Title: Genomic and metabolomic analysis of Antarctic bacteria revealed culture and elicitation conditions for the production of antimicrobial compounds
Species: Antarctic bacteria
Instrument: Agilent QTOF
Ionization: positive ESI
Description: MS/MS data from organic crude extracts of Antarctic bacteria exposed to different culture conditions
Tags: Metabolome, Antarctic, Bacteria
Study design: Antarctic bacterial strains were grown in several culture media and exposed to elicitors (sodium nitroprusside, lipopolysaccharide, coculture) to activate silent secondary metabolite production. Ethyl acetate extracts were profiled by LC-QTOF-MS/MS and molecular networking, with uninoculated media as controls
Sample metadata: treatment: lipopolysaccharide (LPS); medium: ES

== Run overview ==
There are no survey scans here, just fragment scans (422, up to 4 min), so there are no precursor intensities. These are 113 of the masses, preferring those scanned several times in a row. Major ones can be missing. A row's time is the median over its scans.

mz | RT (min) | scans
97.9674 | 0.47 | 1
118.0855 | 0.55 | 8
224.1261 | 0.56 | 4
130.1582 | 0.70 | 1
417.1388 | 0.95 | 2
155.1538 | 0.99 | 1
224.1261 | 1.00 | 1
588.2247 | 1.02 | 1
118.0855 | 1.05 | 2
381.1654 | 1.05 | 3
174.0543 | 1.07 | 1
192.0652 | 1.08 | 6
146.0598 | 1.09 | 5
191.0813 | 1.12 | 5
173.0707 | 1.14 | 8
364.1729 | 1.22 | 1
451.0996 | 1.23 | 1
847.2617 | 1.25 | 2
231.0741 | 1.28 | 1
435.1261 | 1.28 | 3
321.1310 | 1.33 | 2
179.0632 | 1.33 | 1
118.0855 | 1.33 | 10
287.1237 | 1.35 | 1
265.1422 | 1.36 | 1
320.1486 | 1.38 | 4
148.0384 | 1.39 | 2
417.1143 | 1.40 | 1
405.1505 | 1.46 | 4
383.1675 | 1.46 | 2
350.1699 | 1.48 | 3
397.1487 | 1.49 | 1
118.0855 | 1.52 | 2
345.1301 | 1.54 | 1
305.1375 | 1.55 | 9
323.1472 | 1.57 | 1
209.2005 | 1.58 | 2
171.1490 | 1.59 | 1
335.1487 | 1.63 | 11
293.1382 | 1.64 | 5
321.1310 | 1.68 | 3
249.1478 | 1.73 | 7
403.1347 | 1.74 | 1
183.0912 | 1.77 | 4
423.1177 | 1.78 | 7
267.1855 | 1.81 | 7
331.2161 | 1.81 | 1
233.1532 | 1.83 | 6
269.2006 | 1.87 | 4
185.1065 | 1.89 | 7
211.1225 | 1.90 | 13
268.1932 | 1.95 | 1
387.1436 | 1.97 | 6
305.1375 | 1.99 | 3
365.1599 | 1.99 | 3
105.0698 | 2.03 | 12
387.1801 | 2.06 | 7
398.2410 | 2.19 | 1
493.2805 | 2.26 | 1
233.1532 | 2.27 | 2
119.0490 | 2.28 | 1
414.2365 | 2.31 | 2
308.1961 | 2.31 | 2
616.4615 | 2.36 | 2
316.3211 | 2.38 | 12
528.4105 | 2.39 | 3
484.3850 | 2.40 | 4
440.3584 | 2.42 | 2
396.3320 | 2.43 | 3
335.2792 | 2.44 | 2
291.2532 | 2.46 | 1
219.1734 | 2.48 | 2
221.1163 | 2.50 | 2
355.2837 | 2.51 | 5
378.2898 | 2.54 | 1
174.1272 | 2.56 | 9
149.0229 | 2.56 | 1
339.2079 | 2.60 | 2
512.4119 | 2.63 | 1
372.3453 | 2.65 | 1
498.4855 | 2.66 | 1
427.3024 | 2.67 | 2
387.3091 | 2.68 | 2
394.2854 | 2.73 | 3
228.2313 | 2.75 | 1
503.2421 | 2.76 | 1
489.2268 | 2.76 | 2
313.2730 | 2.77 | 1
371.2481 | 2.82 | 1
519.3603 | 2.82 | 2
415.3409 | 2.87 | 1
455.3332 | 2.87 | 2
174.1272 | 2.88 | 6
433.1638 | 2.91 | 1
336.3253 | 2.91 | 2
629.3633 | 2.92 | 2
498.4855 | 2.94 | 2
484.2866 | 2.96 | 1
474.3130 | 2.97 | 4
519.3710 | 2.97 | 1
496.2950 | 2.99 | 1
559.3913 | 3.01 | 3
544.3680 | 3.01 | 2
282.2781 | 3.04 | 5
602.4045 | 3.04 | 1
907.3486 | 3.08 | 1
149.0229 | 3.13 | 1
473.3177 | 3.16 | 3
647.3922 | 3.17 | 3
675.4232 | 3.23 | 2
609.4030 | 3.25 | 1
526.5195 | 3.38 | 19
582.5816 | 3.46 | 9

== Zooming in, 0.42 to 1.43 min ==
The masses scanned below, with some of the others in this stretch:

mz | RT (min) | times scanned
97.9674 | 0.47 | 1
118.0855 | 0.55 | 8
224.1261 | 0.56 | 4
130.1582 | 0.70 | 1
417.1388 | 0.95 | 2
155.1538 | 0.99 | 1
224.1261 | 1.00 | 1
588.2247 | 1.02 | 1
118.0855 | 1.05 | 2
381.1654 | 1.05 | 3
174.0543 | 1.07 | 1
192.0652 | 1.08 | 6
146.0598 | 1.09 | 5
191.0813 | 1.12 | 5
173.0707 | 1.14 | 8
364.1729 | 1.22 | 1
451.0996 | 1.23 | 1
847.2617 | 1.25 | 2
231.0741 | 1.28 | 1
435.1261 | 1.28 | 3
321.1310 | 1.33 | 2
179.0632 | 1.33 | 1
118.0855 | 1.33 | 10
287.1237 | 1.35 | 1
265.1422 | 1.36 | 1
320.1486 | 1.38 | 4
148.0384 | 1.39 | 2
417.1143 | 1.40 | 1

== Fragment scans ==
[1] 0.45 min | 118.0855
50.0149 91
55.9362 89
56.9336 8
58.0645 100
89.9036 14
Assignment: The ion is C5H12NO2+.
Peak formulas, by exact mass:
58.0645 = C3H8N+ loss of C2H4O2

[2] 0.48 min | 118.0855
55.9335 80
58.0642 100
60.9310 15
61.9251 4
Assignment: The ion is C5H12NO2+.
Peak formulas, by exact mass:
58.0642 = C3H8N+ loss of C2H4O2

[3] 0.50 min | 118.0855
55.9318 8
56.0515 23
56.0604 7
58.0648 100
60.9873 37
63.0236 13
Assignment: The ion is C5H12NO2+.
Peak formulas, by exact mass:
58.0648 = C3H8N+ loss of C2H4O2

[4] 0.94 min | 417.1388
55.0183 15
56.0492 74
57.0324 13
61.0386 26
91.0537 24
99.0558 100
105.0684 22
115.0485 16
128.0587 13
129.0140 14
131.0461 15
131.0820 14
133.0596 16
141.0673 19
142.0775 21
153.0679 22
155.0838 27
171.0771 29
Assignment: By mass alone: 115.0485 C4H7N2O2+, 99.0558 C4H7N2O+, 57.0324 C3H5O+, 56.0492 C3H6N+, 55.0183 C3H3O+.

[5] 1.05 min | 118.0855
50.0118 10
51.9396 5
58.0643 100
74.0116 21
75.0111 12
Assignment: The ion is C5H12NO2+.
Peak formulas, by exact mass:
58.0643 = C3H8N+ loss of C2H4O2

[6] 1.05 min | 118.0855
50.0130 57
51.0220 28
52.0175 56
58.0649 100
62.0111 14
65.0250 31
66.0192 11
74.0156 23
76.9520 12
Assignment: The ion is C5H12NO2+. Likely class: Carboxylic acids and derivatives.
Peak formulas, by exact mass:
58.0649 = C3H8N+ loss of C2H4O2
52.0175 = C3H2N+
51.0220 = C4H3+

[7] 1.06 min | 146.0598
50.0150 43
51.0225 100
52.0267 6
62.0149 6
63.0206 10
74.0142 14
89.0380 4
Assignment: The ion is C9H8NO+.
Peak formulas, by exact mass:
89.0380 = C7H5+ loss of C2H3NO
51.0225 = C4H3+ loss of C5H5NO

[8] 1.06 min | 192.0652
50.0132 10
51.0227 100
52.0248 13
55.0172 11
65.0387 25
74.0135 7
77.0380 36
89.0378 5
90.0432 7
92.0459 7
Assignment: The ion is C10H10NO3+.
Peak formulas, by exact mass:
89.0378 = C7H5+ loss of C3H5NO3
77.0380 = C6H5+ loss of C4H5NO3
65.0387 = C5H5+ loss of C5H5NO3
55.0172 = C3H3O+ loss of C7H7NO2
51.0227 = C4H3+ loss of C6H7NO3

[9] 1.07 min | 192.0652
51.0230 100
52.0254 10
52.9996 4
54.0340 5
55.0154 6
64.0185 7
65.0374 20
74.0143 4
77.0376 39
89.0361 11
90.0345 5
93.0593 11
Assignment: The ion is C10H10NO3+.
Peak formulas, by exact mass:
90.0345 = C6H4N+ loss of C4H6O3
77.0376 = C6H5+ loss of C4H5NO3
65.0374 = C5H5+ loss of C5H5NO3
64.0185 = C4H2N+ loss of C6H8O3
54.0340 = C3H4N+ loss of C7H6O3
51.0230 = C4H3+ loss of C6H7NO3

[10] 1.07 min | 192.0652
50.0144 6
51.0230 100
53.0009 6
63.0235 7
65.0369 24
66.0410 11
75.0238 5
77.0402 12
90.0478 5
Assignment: The ion is C10H10NO3+.
Peak formulas, by exact mass:
65.0369 = C5H5+ loss of C5H5NO3
63.0235 = C5H3+ loss of C5H7NO3
53.0009 = C3HO+ loss of C7H9NO2
51.0230 = C4H3+ loss of C6H7NO3

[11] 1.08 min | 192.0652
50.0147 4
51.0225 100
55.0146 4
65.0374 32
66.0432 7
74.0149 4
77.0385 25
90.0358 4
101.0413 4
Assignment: The ion is C10H10NO3+.
Peak formulas, by exact mass:
77.0385 = C6H5+ loss of C4H5NO3
65.0374 = C5H5+ loss of C5H5NO3
51.0225 = C4H3+ loss of C6H7NO3

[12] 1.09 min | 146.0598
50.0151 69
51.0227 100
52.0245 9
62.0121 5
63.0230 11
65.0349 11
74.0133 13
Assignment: The ion is C9H8NO+.
Peak formulas, by exact mass:
63.0230 = C5H3+ loss of C4H5NO
51.0227 = C4H3+ loss of C5H5NO

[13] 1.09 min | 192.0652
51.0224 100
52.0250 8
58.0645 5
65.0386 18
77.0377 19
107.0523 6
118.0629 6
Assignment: The ion is C10H10NO3+.
Peak formulas, by exact mass:
77.0377 = C6H5+ loss of C4H5NO3
65.0386 = C5H5+ loss of C5H5NO3
51.0224 = C4H3+ loss of C6H7NO3

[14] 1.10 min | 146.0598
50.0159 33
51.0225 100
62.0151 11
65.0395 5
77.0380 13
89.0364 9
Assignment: The ion is C9H8NO+.
Peak formulas, by exact mass:
77.0380 = C6H5+ loss of C3H3NO
65.0395 = C5H5+ loss of C4H3NO
51.0225 = C4H3+ loss of C5H5NO

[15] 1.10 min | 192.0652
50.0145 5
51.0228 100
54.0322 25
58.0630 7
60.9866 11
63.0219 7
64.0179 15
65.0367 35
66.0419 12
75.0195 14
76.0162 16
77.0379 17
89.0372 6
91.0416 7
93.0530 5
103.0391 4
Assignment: The ion is C10H10NO3+.
Peak formulas, by exact mass:
103.0391 = C4H7O3+ loss of C6H3N
89.0372 = C7H5+ loss of C3H5NO3
77.0379 = C6H5+ loss of C4H5NO3
65.0367 = C5H5+ loss of C5H5NO3
64.0179 = C4H2N+ loss of C6H8O3
63.0219 = C5H3+ loss of C5H7NO3
54.0322 = C3H4N+ loss of C7H6O3
51.0228 = C4H3+ loss of C6H7NO3

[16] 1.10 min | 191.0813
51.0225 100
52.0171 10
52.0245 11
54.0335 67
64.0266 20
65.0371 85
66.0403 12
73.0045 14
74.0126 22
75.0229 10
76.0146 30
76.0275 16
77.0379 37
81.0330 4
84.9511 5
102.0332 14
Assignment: Likely formula C10H10N2O2 ([M+H]+, ion C10H11N2O2+).
Peak formulas, by exact mass:
102.0332 = C7H4N+ loss of C3H7NO2
81.0330 = C5H5O+ loss of C5H6N2O
77.0379 = C6H5+ loss of C4H6N2O2
65.0371 = C5H5+ loss of C5H6N2O2
54.0335 = C3H4N+ loss of C7H7NO2
52.0171 = C3H2N+ loss of C7H9NO2
51.0225 = C4H3+ loss of C6H8N2O2

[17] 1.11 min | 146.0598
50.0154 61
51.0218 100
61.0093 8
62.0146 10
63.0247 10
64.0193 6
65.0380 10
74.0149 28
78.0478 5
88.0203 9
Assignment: The ion is C9H8NO+.
Peak formulas, by exact mass:
65.0380 = C5H5+ loss of C4H3NO
64.0193 = C4H2N+ loss of C5H6O
51.0218 = C4H3+ loss of C5H5NO

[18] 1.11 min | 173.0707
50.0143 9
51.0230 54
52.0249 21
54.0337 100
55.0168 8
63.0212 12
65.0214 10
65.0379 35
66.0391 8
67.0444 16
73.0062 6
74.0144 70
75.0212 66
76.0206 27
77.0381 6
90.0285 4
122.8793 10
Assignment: Comes out with scan 16, and the two masses fit one molecule, C10H10N2O2, as [M+H]+ there and [M+H-H2O]+ here. The ion is then C10H9N2O+.
Peak formulas, by exact mass:
77.0381 = C6H5+ loss of C4H4N2O
65.0379 = C5H5+ loss of C5H4N2O
63.0212 = C5H3+ loss of C5H6N2O
55.0168 = C3H3O+ loss of C7H6N2
54.0337 = C3H4N+ loss of C7H5NO
51.0230 = C4H3+ loss of C6H6N2O

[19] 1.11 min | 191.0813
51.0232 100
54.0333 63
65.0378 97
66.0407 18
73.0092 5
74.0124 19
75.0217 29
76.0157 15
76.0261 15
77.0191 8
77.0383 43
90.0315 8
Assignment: Likely formula C10H10N2O2 ([M+H]+, ion C10H11N2O2+).
Peak formulas, by exact mass:
77.0383 = C6H5+ loss of C4H6N2O2
65.0378 = C5H5+ loss of C5H6N2O2
54.0333 = C3H4N+ loss of C7H7NO2
51.0232 = C4H3+ loss of C6H8N2O2

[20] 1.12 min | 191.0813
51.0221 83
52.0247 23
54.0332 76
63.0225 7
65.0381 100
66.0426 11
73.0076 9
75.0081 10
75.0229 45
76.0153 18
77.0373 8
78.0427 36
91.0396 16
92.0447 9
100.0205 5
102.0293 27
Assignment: Likely formula C10H10N2O2 ([M+H]+, ion C10H11N2O2+).
Peak formulas, by exact mass:
77.0373 = C6H5+ loss of C4H6N2O2
65.0381 = C5H5+ loss of C5H6N2O2
63.0225 = C5H3+ loss of C5H8N2O2
54.0332 = C3H4N+ loss of C7H7NO2
51.0221 = C4H3+ loss of C6H8N2O2

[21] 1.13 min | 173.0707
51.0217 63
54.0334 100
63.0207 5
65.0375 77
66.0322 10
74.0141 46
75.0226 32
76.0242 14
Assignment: Elutes with scan 16, and together they fit one molecule, C10H10N2O2, as [M+H]+ there and [M+H-H2O]+ here. So this ion is probably C10H9N2O+.
Peak formulas, by exact mass:
66.0322 = C4H4N+ loss of C6H5NO
65.0375 = C5H5+ loss of C5H4N2O
54.0334 = C3H4N+ loss of C7H5NO
51.0217 = C4H3+ loss of C6H6N2O

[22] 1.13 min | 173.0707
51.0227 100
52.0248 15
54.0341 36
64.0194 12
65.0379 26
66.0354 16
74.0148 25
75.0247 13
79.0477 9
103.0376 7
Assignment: Comes out with scan 16, and the two masses fit one molecule, C10H10N2O2, as [M+H]+ there and [M+H-H2O]+ here. So this ion is probably C10H9N2O+.
Peak formulas, by exact mass:
65.0379 = C5H5+ loss of C5H4N2O
64.0194 = C4H2N+ loss of C6H7NO
54.0341 = C3H4N+ loss of C7H5NO
51.0227 = C4H3+ loss of C6H6N2O

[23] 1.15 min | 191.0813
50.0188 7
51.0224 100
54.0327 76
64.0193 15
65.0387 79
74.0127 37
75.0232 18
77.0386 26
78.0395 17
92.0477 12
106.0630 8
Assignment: Likely formula C10H10N2O2 ([M+H]+, ion C10H11N2O2+).
Peak formulas, by exact mass:
92.0477 = C6H6N+ loss of C4H5NO2
77.0386 = C6H5+ loss of C4H6N2O2
65.0387 = C5H5+ loss of C5H6N2O2
64.0193 = C4H2N+ loss of C6H9NO2
54.0327 = C3H4N+ loss of C7H7NO2
51.0224 = C4H3+ loss of C6H8N2O2

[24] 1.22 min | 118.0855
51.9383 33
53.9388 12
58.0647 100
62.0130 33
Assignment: The ion is C5H12NO2+.
Peak formulas, by exact mass:
58.0647 = C3H8N+ loss of C2H4O2

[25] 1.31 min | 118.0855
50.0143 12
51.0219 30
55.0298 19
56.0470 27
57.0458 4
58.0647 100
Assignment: The ion is C5H12NO2+.
Peak formulas, by exact mass:
58.0647 = C3H8N+ loss of C2H4O2
51.0219 = C4H3+

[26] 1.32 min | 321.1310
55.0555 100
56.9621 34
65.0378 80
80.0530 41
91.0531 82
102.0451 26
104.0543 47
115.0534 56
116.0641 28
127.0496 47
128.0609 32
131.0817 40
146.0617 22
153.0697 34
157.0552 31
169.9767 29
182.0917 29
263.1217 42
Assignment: By mass alone: 55.0555 C4H7+.

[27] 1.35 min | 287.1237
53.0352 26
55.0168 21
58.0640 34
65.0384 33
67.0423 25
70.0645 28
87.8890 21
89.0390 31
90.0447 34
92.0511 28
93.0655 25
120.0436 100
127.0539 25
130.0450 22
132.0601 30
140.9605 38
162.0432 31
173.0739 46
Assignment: By mass alone: 127.0539 C10H7+, 89.0390 C7H5+, 70.0645 C4H8N+, 58.0640 C3H8N+, 55.0168 C3H3O+. Possible markers: 70.0645 (proline immonium).

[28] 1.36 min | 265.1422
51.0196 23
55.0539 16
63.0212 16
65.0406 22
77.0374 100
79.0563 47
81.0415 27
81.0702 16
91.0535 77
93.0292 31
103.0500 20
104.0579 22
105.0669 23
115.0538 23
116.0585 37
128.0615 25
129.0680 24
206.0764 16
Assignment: The ion is C15H21O4+.
Peak formulas, by exact mass:
129.0680 = C10H9+ loss of C5H12O4
115.0538 = C9H7+ loss of C6H14O4
91.0535 = C7H7+ loss of C8H14O4
81.0702 = C6H9+ loss of C9H12O4
77.0374 = C6H5+ loss of C9H16O4
63.0212 = C5H3+
55.0539 = C4H7+

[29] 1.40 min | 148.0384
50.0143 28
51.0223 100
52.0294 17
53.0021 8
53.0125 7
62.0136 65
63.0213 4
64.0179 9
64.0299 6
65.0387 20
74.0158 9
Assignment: The ion is C8H6NO2+.
Peak formulas, by exact mass:
65.0387 = C5H5+ loss of C3HNO2
63.0213 = C5H3+ loss of C3H3NO2
53.0021 = C3HO+ loss of C5H5NO
51.0223 = C4H3+ loss of C4H3NO2

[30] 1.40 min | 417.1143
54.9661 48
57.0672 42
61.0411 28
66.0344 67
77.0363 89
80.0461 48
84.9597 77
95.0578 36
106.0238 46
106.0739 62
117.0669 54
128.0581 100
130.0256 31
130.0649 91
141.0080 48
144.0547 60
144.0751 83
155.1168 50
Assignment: By mass alone: 144.0751 C5H10N3O2+, 130.0649 C9H8N+, 66.0344 C4H4N+. Possible markers: 130.0649 (indole methylene).

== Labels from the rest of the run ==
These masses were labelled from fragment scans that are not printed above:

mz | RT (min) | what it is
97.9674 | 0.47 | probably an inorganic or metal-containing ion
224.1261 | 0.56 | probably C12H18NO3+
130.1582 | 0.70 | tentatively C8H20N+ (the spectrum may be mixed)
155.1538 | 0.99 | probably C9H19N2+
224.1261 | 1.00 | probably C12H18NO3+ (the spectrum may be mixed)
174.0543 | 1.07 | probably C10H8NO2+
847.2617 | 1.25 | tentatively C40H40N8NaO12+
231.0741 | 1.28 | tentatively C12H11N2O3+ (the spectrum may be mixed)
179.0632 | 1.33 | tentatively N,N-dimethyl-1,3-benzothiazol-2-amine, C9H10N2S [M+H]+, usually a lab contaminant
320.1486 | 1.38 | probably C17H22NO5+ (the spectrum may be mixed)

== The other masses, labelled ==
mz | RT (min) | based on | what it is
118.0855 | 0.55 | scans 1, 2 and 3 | C5H12NO2+
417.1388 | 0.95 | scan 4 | not assigned
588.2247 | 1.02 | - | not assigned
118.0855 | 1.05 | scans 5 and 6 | C5H12NO2+
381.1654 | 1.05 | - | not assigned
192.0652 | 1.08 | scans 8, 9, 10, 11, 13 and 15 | C10H10NO3+
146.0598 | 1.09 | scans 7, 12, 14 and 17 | C9H8NO+
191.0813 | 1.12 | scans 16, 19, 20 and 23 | probably C10H10N2O2 [M+H]+
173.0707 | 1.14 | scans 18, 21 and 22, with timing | probably [M+H-H2O]+ of the molecule that gives 191.0813 (C10H10N2O2)
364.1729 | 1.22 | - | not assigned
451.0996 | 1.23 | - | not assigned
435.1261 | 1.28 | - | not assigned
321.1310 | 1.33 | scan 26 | not assigned
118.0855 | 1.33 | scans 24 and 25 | C5H12NO2+
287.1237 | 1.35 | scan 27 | not assigned
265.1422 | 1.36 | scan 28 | C15H21O4+
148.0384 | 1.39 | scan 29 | C8H6NO2+
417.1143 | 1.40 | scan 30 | not assigned

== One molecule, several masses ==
- At 1.12 min, 2 masses probably come from one molecule, C10H10N2O2: 191.0813 [M+H]+ and 173.0707 [M+H-H2O]+.